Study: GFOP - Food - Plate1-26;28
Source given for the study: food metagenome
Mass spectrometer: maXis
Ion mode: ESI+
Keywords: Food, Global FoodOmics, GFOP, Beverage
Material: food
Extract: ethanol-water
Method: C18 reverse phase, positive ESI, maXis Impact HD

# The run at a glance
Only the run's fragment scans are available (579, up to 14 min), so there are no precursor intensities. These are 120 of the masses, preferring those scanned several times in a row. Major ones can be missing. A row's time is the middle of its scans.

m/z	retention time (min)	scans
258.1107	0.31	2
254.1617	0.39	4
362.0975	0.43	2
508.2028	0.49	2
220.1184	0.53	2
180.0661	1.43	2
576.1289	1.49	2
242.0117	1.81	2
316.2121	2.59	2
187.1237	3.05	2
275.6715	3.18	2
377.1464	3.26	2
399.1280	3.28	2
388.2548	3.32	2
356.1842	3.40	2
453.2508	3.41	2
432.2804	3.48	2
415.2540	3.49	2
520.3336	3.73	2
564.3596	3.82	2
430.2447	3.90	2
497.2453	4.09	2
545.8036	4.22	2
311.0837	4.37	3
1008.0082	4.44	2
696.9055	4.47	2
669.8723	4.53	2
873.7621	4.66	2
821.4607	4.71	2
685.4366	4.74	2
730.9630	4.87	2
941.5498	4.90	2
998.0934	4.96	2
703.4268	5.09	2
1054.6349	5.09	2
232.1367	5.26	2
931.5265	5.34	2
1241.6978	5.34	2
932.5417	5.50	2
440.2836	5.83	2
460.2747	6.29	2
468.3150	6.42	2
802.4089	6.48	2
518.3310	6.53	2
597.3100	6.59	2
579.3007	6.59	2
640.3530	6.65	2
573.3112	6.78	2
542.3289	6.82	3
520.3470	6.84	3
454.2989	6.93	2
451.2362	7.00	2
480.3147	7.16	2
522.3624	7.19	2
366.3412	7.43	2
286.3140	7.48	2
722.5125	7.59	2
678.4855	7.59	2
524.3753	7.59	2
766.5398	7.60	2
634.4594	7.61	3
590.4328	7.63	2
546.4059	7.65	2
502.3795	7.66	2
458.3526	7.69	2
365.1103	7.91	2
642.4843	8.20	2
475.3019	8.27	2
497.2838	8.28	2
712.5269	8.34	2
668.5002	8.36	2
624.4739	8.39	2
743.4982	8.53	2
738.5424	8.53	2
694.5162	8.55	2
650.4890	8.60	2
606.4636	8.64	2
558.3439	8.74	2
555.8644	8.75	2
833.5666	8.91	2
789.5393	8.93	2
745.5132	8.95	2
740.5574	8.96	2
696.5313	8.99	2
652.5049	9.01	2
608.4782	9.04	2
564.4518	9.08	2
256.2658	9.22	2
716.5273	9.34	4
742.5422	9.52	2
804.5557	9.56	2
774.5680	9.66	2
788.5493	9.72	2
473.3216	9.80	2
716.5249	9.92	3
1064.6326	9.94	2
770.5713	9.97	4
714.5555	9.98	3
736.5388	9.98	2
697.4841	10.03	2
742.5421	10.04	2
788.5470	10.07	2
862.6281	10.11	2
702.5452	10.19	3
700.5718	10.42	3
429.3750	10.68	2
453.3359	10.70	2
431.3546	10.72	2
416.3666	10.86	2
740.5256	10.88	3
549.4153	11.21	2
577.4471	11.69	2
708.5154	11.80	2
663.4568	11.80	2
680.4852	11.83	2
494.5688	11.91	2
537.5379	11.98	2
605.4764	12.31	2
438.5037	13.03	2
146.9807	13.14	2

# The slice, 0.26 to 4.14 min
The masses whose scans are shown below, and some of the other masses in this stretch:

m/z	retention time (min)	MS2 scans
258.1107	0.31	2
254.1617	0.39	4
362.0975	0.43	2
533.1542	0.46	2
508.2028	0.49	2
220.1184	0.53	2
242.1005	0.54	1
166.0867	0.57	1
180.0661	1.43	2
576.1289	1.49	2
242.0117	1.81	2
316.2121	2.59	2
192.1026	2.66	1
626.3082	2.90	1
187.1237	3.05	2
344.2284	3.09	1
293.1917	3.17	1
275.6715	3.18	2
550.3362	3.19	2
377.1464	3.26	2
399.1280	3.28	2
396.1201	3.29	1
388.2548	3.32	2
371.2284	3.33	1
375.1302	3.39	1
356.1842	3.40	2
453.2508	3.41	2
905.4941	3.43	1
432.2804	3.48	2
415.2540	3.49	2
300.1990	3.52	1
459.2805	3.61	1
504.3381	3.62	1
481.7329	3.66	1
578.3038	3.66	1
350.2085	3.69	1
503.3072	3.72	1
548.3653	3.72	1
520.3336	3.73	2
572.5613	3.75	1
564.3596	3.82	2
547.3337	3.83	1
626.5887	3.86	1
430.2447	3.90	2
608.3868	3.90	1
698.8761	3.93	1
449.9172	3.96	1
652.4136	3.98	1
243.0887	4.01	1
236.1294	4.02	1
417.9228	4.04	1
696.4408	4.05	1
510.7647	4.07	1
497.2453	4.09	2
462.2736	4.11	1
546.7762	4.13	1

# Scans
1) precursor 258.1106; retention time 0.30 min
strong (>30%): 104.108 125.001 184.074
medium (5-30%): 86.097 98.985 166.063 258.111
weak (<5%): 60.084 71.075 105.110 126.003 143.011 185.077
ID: Glycero-3-phosphocholine, C8H20NO6P, [M+H]+, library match (level 2). SMILES C[N+](C)(C)CCOP(=O)([O-])OCC(O)CO. Belongs to Lipids and lipid-like molecules > Glycerophospholipids.
Assigned peaks:
- m/z 258.111 precursor
- m/z 184.074 C5H15NO4P+ phosphocholine head group
- m/z 166.063 C5H13NO3P+ (piece *P(=O)([O-])OCC[N+](C)(C)C)
- m/z 125.001 C2H6O4P+
- m/z 104.108 C5H14NO+ choline
- m/z 98.985 H4O4P+
- m/z 86.097 C5H12N+

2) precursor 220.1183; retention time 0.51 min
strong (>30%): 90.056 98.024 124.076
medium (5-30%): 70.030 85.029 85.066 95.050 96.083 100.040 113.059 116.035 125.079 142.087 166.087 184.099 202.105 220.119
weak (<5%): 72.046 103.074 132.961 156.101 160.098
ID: Level 3: C9H17NO5 | [M+H]+ | pantothenic acid or isomer | CC(C)(CO)C(O)C(=O)NCCC(=O)O. Belongs to Organooxygen compounds.
Assigned peaks:
- m/z 220.119 precursor
- m/z 184.099 C9H14NO3+ (loss of 2 H2O)
- m/z 160.098 C7H14NO3+ (loss of C2H4O2)
- m/z 142.087 C7H12NO2+ (loss of C2H6O3)
- m/z 124.076 C7H10NO+
- m/z 116.035 C4H6NO3+
- m/z 113.059 C6H9O2+
- m/z 100.040 C4H6NO2+
- m/z 98.024 C4H4NO2+
- m/z 95.050 C6H7O+
- m/z 90.056 C3H8NO2+
- m/z 85.066 C5H9O+
- m/z 72.046 C3H6NO+
- m/z 70.030 C3H4NO+

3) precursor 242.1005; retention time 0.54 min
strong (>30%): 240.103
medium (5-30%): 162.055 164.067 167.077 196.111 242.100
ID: Elutes with scan 2, and together they fit one molecule, C9H17NO5, as [M+H]+ there and [M+Na]+ here. That would make the ion C9H17NNaO5+.

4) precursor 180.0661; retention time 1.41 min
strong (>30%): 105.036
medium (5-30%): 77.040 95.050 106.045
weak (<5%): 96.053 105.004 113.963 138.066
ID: Ion formula C9H10NO3+; adduct and structure open. A better scan would help confirm this. Much of the strong signal is not assigned to this ion.

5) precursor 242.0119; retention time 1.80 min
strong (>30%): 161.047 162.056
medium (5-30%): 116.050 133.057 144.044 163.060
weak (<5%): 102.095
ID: Likely formula C9H7NO5S ([M+H]+, ion C9H8NO5S+). (p = 0.98).
Candidates for C9H7NO5S [M+H]+, with the chance of each:
- (2-oxo-1H-quinolin-8-yl) hydrogen sulfate, O=c1ccc2cccc(OS(=O)(=O)O)c2[nH]1, p=0.24
- (8-hydroxyquinolin-5-yl) hydrogen sulfate, O=S(=O)(O)Oc1ccc(O)c2ncccc12, p=0.10
- 2,8-Quinolinediol 2-sulfate, O=S(=O)(O)Oc1ccc2cccc(O)c2n1, p=0.03
- none of these, p=0.63
Assigned peaks:
- m/z 162.056 C9H8NO2+ (loss of SO3)
- m/z 144.044 C9H6NO+ (loss of H2O4S)
- m/z 116.050 C8H6N+

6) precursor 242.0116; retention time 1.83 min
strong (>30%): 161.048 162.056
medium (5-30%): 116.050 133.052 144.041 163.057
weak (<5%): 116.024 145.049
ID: Likely formula C9H7NO5S ([M+H]+, ion C9H8NO5S+). (p = 0.98).
Candidates for C9H7NO5S [M+H]+, with the chance of each:
- (2-oxo-1H-quinolin-8-yl) hydrogen sulfate, O=c1ccc2cccc(OS(=O)(=O)O)c2[nH]1, p=0.24
- (8-hydroxyquinolin-5-yl) hydrogen sulfate, O=S(=O)(O)Oc1ccc(O)c2ncccc12, p=0.10
- 2,8-Quinolinediol 2-sulfate, O=S(=O)(O)Oc1ccc2cccc(O)c2n1, p=0.03
- none of these, p=0.63
Assigned peaks:
- m/z 162.056 C9H8NO2+ (loss of SO3)
- m/z 116.050 C8H6N+

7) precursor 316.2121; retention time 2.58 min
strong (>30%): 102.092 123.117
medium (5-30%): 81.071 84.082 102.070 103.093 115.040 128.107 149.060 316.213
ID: Likely formula C16H29NO5 ([M+H]+, ion C16H30NO5+). (p = 0.90). Likely class: Fatty Acyls.
Candidates for C16H29NO5 [M+H]+, with the chance of each:
- COC(=O)CCC(=O)OCCN1C(C)(C)CC(O)CC1(C)C, p=0.11
- CC1(C)CC(OC(=O)CCCC(=O)O)CC(C)(C)N1CCO (in silico), p=0.03
- COC(=O)CCC(=O)OC1CC(C)(C)N(CCO)C(C)(C)C1 (in silico), p=0.03
- none of these, p=0.83
Assigned peaks:
- m/z 316.213 precursor
- m/z 149.060 C9H9O2+
- m/z 128.107 C7H14NO+
- m/z 123.117 C9H15+
- m/z 115.040 C5H7O3+
- m/z 102.092 C5H12NO+
- m/z 84.082 C5H10N+
- m/z 81.071 C6H9+

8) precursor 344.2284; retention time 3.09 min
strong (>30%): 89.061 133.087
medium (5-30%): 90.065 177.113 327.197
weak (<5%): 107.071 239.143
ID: C14H30O8, seen as [M+NH4]+; assigned to heptaethylene glycol, OCCOCCOCCOCCOCCOCCOCCO. (p = 0.96). Likely class: Organooxygen compounds.
Candidates for C14H30O8 [M+NH4]+, with the chance of each:
- heptaethylene glycol, OCCOCCOCCOCCOCCOCCOCCO, p=0.96
- none of these, p=0.04
Assigned peaks:
- m/z 177.113 C8H17O4+ (piece *CCOCCOCCOCCO)
- m/z 133.087 C6H13O3+ (piece *CCOCCOCCO)
- m/z 107.071 C4H11O3+ (piece *OCCOCCO)
- m/z 89.061 C4H9O2+ (piece *CCOCCO)

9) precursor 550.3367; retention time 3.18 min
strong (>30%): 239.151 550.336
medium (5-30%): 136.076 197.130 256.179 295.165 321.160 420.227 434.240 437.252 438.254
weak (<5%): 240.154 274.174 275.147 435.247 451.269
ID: Likely formula C26H43N7O6 ([M+H]+, ion C26H44N7O6+). (p = 0.96). Likely class: Polypeptides.
Candidates for C26H43N7O6 [M+H]+, with the chance of each:
- CC(C)CC(NC(=O)C(Cc1ccc(O)cc1)NC(=O)C(CCCN=C(N)N)NC(=O)C(N)C(C)C)C(=O)O, p=0.25
- CCC(C)C(NC(=O)C(Cc1ccc(O)cc1)NC(=O)C(CCCNC(=N)N)NC(=O)C(N)C(C)C)C(=O)O (in silico), p=0.09
- none of these, p=0.66
Assigned peaks:
- m/z 550.336 precursor
- m/z 451.269 C21H35N6O5+ (loss of C5H9NO)
- m/z 437.252 C20H33N6O5+
- m/z 434.240 C21H32N5O5+
- m/z 321.160 C15H21N4O4+
- m/z 275.147 C9H19N6O4+
- m/z 197.130 C10H17N2O2+
- m/z 136.076 C8H10NO+

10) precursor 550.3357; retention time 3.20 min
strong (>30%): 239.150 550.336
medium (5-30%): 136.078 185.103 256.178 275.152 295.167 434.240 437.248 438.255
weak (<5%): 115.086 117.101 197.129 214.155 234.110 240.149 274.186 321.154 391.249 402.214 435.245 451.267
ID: Likely formula C26H43N7O6 ([M+H]+, ion C26H44N7O6+). (p = 0.99). Likely class: Polypeptides.
Candidates for C26H43N7O6 [M+H]+, with the chance of each:
- CC(C)CC(NC(=O)C(Cc1ccc(O)cc1)NC(=O)C(CCCN=C(N)N)NC(=O)C(N)C(C)C)C(=O)O, p=0.25
- CCC(C)C(NC(=O)C(Cc1ccc(O)cc1)NC(=O)C(CCCNC(=N)N)NC(=O)C(N)C(C)C)C(=O)O (in silico), p=0.09
- none of these, p=0.66
Assigned peaks:
- m/z 550.336 precursor
- m/z 451.267 C21H35N6O5+ (loss of C5H9NO)
- m/z 438.255 C24H32N5O3+
- m/z 434.240 C21H32N5O5+
- m/z 321.154 C10H21N6O6+
- m/z 274.186 C11H24N5O3+
- m/z 256.178 C11H22N5O2+
- m/z 240.149 C15H18N3+
- m/z 214.155 C10H20N3O2+
- m/z 197.129 C10H17N2O2+
- m/z 136.078 C8H10NO+
- m/z 115.086 C5H11N2O+

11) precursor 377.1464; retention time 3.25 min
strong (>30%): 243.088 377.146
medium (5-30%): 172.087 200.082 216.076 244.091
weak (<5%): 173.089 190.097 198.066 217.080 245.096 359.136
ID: Putatively Riboflavin (C17H20N4O6, [M+H]+): Cc1cc2nc3c(O)nc(=O)nc-3n(CC(O)C(O)C(O)CO)c2cc1C. Belongs to Pteridines and derivatives.
Assigned peaks:
- m/z 377.146 precursor
- m/z 359.136 C17H19N4O5+ (loss of H2O)
- m/z 200.082 C11H10N3O+
- m/z 198.066 C11H8N3O+
- m/z 172.087 C10H10N3+

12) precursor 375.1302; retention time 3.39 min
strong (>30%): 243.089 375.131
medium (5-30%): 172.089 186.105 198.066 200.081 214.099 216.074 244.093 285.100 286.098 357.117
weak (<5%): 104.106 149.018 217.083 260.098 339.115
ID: Likely formula C17H18N4O6 ([M+H]+, ion C17H19N4O6+). (p = 0.97). Likely class: Pteridines and derivatives.
Candidates for C17H18N4O6 [M+H]+, with the chance of each:
- Cc1cc2nc3c(=O)[nH]c(=O)nc-3n(CC(O)C(O)C(=O)CO)c2cc1C, p=0.27
- Cc1cc2nc3c(=O)[nH]c(=O)nc-3n(CC3OC(O)C(O)C3O)c2cc1C, p=0.06
- none of these, p=0.67
Assigned peaks:
- m/z 375.131 precursor
- m/z 285.100 C14H13N4O3+ (loss of C3H6O3)
- m/z 243.089 C12H11N4O2+
- m/z 217.083 C8H13N2O5+
- m/z 214.099 C12H12N3O+
- m/z 200.081 C11H10N3O+
- m/z 198.066 C11H8N3O+
- m/z 172.089 C10H10N3+

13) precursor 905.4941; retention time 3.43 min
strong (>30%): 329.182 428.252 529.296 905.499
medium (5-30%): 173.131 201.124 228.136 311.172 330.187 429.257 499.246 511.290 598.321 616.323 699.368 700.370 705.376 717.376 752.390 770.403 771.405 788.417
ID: Likely formula C38H68N10O15 ([M+H]+, ion C38H69N10O15+). A better scan would help confirm this. (p = 0.86).
Candidates for C38H68N10O15 [M+H]+, with the chance of each:
- CC(NC(=O)C(NC(=O)C(CO)NC(=O)C(NC(=O)C(NC(=O)C(CCC(N)=O)NC(=O)C(NC(=O)C(N)C(C)O)C(C)C)C(C)C)C(C)O)C(C)O)C(=O)NC(C(=O)O)C(C)C, p=0.08
- CC(C)CC(NC(=O)C(N)CO)C(=O)NC(CCC(N)=O)C(=O)NC(C(=O)NC(C(=O)NC(CO)C(=O)NC(C(=O)NC(C)C(=O)NC(C(=O)O)C(C)C)C(C)O)C(C)O)C(C)C (in silico), p=0.03
- none of these, p=0.89
Assigned peaks:
- m/z 905.499 precursor
- m/z 228.136 C10H18N3O3+
- m/z 201.124 C9H17N2O3+
- m/z 173.131 C8H17N2O2+

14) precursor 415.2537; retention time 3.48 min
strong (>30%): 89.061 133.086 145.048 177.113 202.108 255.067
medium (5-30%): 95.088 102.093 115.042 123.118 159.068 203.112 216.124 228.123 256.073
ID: Ion formula C18H39O10+; adduct and structure open. A better scan would help confirm this.

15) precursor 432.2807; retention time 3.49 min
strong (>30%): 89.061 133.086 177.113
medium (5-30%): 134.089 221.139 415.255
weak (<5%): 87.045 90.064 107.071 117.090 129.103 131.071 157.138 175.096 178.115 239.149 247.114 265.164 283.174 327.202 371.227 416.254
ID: [M+NH4]+ of C18H38O10, probably Nonaethylene glycol, OCCOCCOCCOCCOCCOCCOCCOCCOCCO. (p = 0.87). Likely class: Organooxygen compounds.
Candidates for C18H38O10 [M+NH4]+, with the chance of each:
- Nonaethylene glycol, OCCOCCOCCOCCOCCOCCOCCOCCOCCO, p=0.87
- none of these, p=0.13
Assigned peaks:
- m/z 415.255 C18H39O10+ (loss of NH3)
- m/z 371.227 C16H35O9+ (piece *OCCOCCOCCOCCOCCOCCOCCOCCO)
- m/z 221.139 C10H21O5+ (piece *CCOCCOCCOCCOCCO)
- m/z 177.113 C8H17O4+ (piece *CCOCCOCCOCCO)
- m/z 133.086 C6H13O3+ (piece *CCOCCOCCO)
- m/z 89.061 C4H9O2+ (piece *CCOCCO)

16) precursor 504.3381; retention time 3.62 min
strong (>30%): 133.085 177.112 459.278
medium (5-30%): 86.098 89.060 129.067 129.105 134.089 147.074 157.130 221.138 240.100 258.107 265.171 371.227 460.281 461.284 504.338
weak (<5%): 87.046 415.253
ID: Losses from the precursor: C2H7N to 459.278. Fragments with one fitting formula: 89.060 C4H9O2+, 86.098 C5H12N+.

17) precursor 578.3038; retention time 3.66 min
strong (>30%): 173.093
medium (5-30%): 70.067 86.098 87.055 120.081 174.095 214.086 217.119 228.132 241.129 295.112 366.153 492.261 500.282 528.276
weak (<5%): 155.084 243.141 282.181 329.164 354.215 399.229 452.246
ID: Fragments with one fitting formula: 87.055 C3H7N2O+, 86.098 C5H12N+, 70.067 C4H8N+.

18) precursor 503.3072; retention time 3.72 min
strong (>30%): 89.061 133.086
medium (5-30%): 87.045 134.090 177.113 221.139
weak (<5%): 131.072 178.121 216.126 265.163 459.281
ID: [M+H]+, C22H46O12, C(CO)OCCOCCOCCOCCOCCOCCOCCOCCOCCOCCO, undecaethylene glycol [level 2]. Class: Organooxygen compounds.
Assigned peaks:
- m/z 459.281 C20H43O11+ (loss of C2H4O)
- m/z 221.139 C10H21O5+ (piece *CCOCCOCCOCCOCCO)
- m/z 177.113 C8H17O4+ (piece *CCOCCOCCOCCO)
- m/z 133.086 C6H13O3+ (piece *CCOCCOCCO)
- m/z 131.072 C6H11O3+
- m/z 89.061 C4H9O2+ (piece *CCOCCO)
- m/z 87.045 C4H7O2+

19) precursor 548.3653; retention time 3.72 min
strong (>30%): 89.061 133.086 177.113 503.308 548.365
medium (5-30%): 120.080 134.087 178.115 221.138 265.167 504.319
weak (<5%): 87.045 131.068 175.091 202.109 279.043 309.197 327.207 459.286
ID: Likely formula C24H50O12 ([M+NH4]+, ion C24H54NO12+). (p = 0.90). Likely class: Organooxygen compounds.
Candidates for C24H50O12 [M+NH4]+, with the chance of each:
- CCOCCOCCOCCOCCOCCOCCOCCOCCOCCOCCOCCO (in silico), p=0.13
- none of these, p=0.87
Assigned peaks:
- m/z 548.365 precursor
- m/z 503.308 C22H47O12+ (loss of C2H7N)
- m/z 265.167 C12H25O6+
- m/z 221.138 C10H21O5+
- m/z 202.109 C9H16NO4+
- m/z 177.113 C8H17O4+
- m/z 133.086 C6H13O3+
- m/z 89.061 C4H9O2+
- m/z 87.045 C4H7O2+

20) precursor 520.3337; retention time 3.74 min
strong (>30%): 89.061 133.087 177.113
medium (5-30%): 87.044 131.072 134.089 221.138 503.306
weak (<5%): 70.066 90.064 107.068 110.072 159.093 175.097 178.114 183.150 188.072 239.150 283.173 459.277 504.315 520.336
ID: Comes out with scan 18, and together they fit one molecule, C22H46O12, as [M+H]+ there and [M+NH4]+ here. Level 3: C22H46O12 | [M+NH4]+ | undecaethylene glycol or isomer | OCCOCCOCCOCCOCCOCCOCCOCCOCCOCCOCCO. Class: Organic oxygen compounds > Organooxygen compounds.
Assigned peaks:
- m/z 520.336 precursor
- m/z 503.306 C22H47O12+ (loss of NH3)
- m/z 221.138 C10H21O5+
- m/z 177.113 C8H17O4+
- m/z 175.097 C8H15O4+
- m/z 133.087 C6H13O3+
- m/z 131.072 C6H11O3+
- m/z 89.061 C4H9O2+
- m/z 87.044 C4H7O2+

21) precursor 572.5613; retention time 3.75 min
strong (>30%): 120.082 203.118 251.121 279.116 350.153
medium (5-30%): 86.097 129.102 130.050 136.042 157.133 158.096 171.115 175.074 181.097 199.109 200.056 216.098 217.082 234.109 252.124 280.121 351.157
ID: Fragments with one fitting formula: 120.082 C8H10N+, 86.097 C5H12N+.

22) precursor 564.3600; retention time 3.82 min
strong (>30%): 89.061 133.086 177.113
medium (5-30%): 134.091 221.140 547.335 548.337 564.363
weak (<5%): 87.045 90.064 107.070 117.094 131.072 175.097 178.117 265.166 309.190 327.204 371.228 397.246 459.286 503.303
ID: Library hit: dodecaethylene glycol; C24H50O13; [M+NH4]+; OCCOCCOCCOCCOCCOCCOCCOCCOCCOCCOCCOCCO. (Organooxygen compounds).
Assigned peaks:
- m/z 564.363 precursor
- m/z 547.335 C24H51O13+ (loss of NH3)
- m/z 309.190 C14H29O7+ (piece *CCOCCOCCOCCOCCOCCOCCO)
- m/z 265.166 C12H25O6+ (piece *CCOCCOCCOCCOCCOCCO)
- m/z 221.140 C10H21O5+ (piece *CCOCCOCCOCCOCCO)
- m/z 177.113 C8H17O4+ (piece *CCOCCOCCOCCO)
- m/z 175.097 C8H15O4+
- m/z 133.086 C6H13O3+ (piece *CCOCCOCCO)
- m/z 89.061 C4H9O2+ (piece *CCOCCO)
- m/z 87.045 C4H7O2+

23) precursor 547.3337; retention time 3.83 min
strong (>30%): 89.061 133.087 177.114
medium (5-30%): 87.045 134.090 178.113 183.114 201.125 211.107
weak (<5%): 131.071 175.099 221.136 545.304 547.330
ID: Comes out with scan 22, and together they fit one molecule, C24H50O13, as [M+NH4]+ there and [M+H]+ here. [M+H]+ of C24H50O13, probably dodecaethylene glycol, OCCOCCOCCOCCOCCOCCOCCOCCOCCOCCOCCOCCO. (p = 0.82). Likely class: Organooxygen compounds.
Candidates for C24H50O13 [M+H]+, with the chance of each:
- dodecaethylene glycol, OCCOCCOCCOCCOCCOCCOCCOCCOCCOCCOCCOCCO, p=0.82
- none of these, p=0.18
Assigned peaks:
- m/z 547.330 precursor
- m/z 177.114 C8H17O4+ (piece *CCOCCOCCOCCO)
- m/z 175.099 C8H15O4+
- m/z 133.087 C6H13O3+ (piece *CCOCCOCCO)
- m/z 89.061 C4H9O2+ (piece *CCOCCO)
- m/z 87.045 C4H7O2+

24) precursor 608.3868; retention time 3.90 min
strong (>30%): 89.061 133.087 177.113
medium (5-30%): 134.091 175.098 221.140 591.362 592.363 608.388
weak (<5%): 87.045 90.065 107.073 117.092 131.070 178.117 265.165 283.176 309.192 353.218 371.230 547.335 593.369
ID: Formula C26H54O14, ion [M+NH4]+. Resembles HO-PEG13-OH (OCCOCCOCCOCCOCCOCCOCCOCCOCCOCCOCCOCCOCCO) but not peak for peak; possibly an isomer.
Assigned peaks:
- m/z 608.388 precursor
- m/z 309.192 C14H29O7+
- m/z 265.165 C12H25O6+
- m/z 221.140 C10H21O5+
- m/z 177.113 C8H17O4+
- m/z 133.087 C6H13O3+
- m/z 117.092 C6H13O2+
- m/z 89.061 C4H9O2+
- m/z 87.045 C4H7O2+

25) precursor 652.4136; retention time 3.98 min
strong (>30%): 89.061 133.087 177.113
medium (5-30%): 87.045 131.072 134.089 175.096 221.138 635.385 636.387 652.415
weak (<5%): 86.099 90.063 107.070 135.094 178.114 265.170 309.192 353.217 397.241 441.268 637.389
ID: [M+NH4]+ of C28H58O15. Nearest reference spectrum HO-PEG14-OH, C(COCCOCCO)OCCOCCOCCOCCOCCOCCOCCOCCOCCOCCOCCO; the fit is partial, so an isomer is as likely.
Assigned peaks:
- m/z 652.415 precursor
- m/z 635.385 C28H59O15+ (loss of NH3)
- m/z 353.217 C16H33O8+
- m/z 309.192 C14H29O7+
- m/z 221.138 C10H21O5+
- m/z 177.113 C8H17O4+
- m/z 175.096 C8H15O4+
- m/z 133.087 C6H13O3+
- m/z 131.072 C6H11O3+
- m/z 89.061 C4H9O2+
- m/z 87.045 C4H7O2+

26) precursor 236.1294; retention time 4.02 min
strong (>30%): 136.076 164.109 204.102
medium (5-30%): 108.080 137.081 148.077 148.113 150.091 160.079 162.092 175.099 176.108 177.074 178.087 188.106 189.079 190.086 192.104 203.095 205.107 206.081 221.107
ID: Likely formula C13H17NO3 ([M+H]+, ion C13H18NO3+). (p = 0.82).
Assigned peaks:
- m/z 206.081 C11H12NO3+ (loss of C2H6)
- m/z 204.102 C12H14NO2+ (loss of CH4O)
- m/z 192.104 C11H14NO2+ (loss of C2H4O)
- m/z 190.086 C11H12NO2+ (loss of C2H6O)
- m/z 178.087 C10H12NO2+ (loss of C3H6O)
- m/z 176.108 C11H14NO+ (loss of C2H4O2)
- m/z 164.109 C10H14NO+ (loss of C3H4O2)
- m/z 162.092 C10H12NO+ (loss of C3H6O2)
- m/z 150.091 C9H12NO+ (loss of C4H6O2)
- m/z 148.113 C10H14N+ (loss of C3H4O3)
- m/z 148.077 C9H10NO+ (loss of C4H8O2)
- m/z 136.076 C8H10NO+
- m/z 108.080 C7H10N+

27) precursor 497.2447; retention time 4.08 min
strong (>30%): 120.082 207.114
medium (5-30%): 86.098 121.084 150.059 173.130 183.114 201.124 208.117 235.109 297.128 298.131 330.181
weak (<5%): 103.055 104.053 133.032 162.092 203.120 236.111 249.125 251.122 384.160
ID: Likely formula C23H36N4O6S ([M+H]+, ion C23H37N4O6S+). (p = 1.00). Likely class: Polypeptides.
Candidates for C23H36N4O6S [M+H]+, with the chance of each:
- CSCCC(NC(=O)C(Cc1ccccc1)NC(=O)C(CO)NC(=O)C(N)CC(C)C)C(=O)O (in silico), p=0.17
- CCC(C)C(N)C(=O)NC(CO)C(=O)NC(Cc1ccccc1)C(=O)NC(CCSC)C(=O)O (in silico), p=0.06
- none of these, p=0.77
Assigned peaks:
- m/z 330.181 C18H24N3O3+
- m/z 297.128 C14H21N2O3S+
- m/z 235.109 C12H15N2O3+
- m/z 207.114 C11H15N2O2+
- m/z 201.124 C9H17N2O3+
- m/z 183.114 C9H15N2O2+
- m/z 173.130 C8H17N2O2+
- m/z 150.059 C5H12NO2S+
- m/z 120.082 C8H10N+
- m/z 86.098 C5H12N+

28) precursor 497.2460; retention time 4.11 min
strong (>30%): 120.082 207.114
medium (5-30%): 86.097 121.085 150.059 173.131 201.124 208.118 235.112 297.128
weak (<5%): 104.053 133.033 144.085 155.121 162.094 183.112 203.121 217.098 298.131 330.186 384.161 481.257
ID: Likely formula C23H36N4O6S ([M+H]+, ion C23H37N4O6S+). (p = 1.00). Likely class: Polypeptides.
Candidates for C23H36N4O6S [M+H]+, with the chance of each:
- CSCCC(NC(=O)C(Cc1ccccc1)NC(=O)C(CO)NC(=O)C(N)CC(C)C)C(=O)O (in silico), p=0.17
- CCC(C)C(N)C(=O)NC(CO)C(=O)NC(Cc1ccccc1)C(=O)NC(CCSC)C(=O)O (in silico), p=0.06
- none of these, p=0.77
Assigned peaks:
- m/z 330.186 C15H28N3O3S+
- m/z 297.128 C14H21N2O3S+
- m/z 207.114 C11H15N2O2+
- m/z 201.124 C9H17N2O3+
- m/z 173.131 C8H17N2O2+
- m/z 150.059 C5H12NO2S+
- m/z 120.082 C8H10N+
- m/z 86.097 C5H12N+

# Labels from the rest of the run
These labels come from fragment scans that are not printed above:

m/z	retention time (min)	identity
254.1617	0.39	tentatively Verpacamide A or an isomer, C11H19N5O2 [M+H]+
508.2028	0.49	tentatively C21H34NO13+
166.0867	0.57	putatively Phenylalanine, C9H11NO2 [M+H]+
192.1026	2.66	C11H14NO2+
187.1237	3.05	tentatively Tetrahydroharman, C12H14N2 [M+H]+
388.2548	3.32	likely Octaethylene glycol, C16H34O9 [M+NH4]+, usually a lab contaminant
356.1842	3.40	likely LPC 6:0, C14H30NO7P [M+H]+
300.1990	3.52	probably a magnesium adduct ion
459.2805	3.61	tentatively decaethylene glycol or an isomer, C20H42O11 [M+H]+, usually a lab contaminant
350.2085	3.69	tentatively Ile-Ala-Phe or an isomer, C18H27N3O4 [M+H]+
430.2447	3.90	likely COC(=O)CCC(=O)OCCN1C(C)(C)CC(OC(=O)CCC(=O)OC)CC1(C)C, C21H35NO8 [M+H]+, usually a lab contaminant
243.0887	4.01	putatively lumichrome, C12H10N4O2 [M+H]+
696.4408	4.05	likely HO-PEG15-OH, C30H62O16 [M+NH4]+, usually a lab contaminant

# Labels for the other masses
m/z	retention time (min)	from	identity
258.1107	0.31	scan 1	putatively Glycero-3-phosphocholine, C8H20NO6P [M+H]+
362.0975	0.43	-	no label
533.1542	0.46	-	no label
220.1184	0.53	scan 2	tentatively pantothenic acid or an isomer, C9H17NO5 [M+H]+
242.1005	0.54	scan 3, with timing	probably [M+Na]+ of the molecule that gives 220.1184 (tentatively pantothenic acid or an isomer)
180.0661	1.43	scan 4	probably C9H10NO3+ (the spectrum may be mixed)
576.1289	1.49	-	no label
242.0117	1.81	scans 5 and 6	probably C9H7NO5S [M+H]+
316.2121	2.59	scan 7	probably C16H29NO5 [M+H]+
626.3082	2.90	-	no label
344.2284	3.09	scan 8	heptaethylene glycol, C14H30O8 [M+NH4]+, usually a lab contaminant
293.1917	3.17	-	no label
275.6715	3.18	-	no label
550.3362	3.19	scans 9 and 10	probably C26H43N7O6 [M+H]+
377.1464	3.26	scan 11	putatively Riboflavin, C17H20N4O6 [M+H]+
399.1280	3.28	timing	probably [M+Na]+ of the molecule that gives 377.1464 (putatively Riboflavin)
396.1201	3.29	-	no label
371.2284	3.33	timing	probably [M+H]+ of the molecule that gives 388.2548 (likely Octaethylene glycol), usually a lab contaminant
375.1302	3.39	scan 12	probably C17H18N4O6 [M+H]+
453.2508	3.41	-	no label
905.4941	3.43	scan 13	probably C38H68N10O15 [M+H]+
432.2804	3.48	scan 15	likely Nonaethylene glycol, C18H38O10 [M+NH4]+, usually a lab contaminant
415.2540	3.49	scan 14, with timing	probably [M+H]+ of the molecule that gives 432.2804 (likely Nonaethylene glycol), usually a lab contaminant
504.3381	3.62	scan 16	no label
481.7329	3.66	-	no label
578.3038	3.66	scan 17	no label
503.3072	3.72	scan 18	putatively undecaethylene glycol, C22H46O12 [M+H]+, usually a lab contaminant
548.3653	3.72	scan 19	probably C24H50O12 [M+NH4]+
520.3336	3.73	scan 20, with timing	probably [M+NH4]+ of the molecule that gives 503.3072 (putatively undecaethylene glycol), usually a lab contaminant
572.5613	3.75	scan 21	no label
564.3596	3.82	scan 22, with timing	probably [M+NH4]+ of the molecule that gives 547.3337 (likely dodecaethylene glycol), usually a lab contaminant
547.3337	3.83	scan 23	likely dodecaethylene glycol, C24H50O13 [M+H]+, usually a lab contaminant
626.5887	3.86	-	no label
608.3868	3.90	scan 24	tentatively HO-PEG13-OH or an isomer, C26H54O14 [M+NH4]+, usually a lab contaminant
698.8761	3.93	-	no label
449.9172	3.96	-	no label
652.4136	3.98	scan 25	tentatively HO-PEG14-OH or an isomer, C28H58O15 [M+NH4]+, usually a lab contaminant
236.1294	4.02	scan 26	probably C13H17NO3 [M+H]+
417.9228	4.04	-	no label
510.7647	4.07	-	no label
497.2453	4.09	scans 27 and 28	probably C23H36N4O6S [M+H]+
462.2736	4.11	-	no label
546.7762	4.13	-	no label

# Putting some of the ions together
- At 0.53 min, 2 masses probably come from one molecule, tentatively pantothenic acid or an isomer (C9H17NO5): 220.1184 [M+H]+ and 242.1005 [M+Na]+.
- At 3.26 min, 2 masses probably come from one molecule, putatively Riboflavin (C17H20N4O6): 377.1464 [M+H]+ and 399.1280 [M+Na]+.
- At 3.32 min, 2 masses probably come from one molecule, likely Octaethylene glycol (C16H34O9), usually a lab contaminant: 388.2548 [M+NH4]+ and 371.2284 [M+H]+.
- At 3.48 min, 2 masses probably come from one molecule, likely Nonaethylene glycol (C18H38O10), usually a lab contaminant: 432.2804 [M+NH4]+ and 415.2540 [M+H]+.
- At 3.72 min, 2 masses probably come from one molecule, putatively undecaethylene glycol (C22H46O12), usually a lab contaminant: 503.3072 [M+H]+ and 520.3336 [M+NH4]+.
- At 3.83 min, 2 masses probably come from one molecule, likely dodecaethylene glycol (C24H50O13), usually a lab contaminant: 547.3337 [M+H]+ and 564.3596 [M+NH4]+.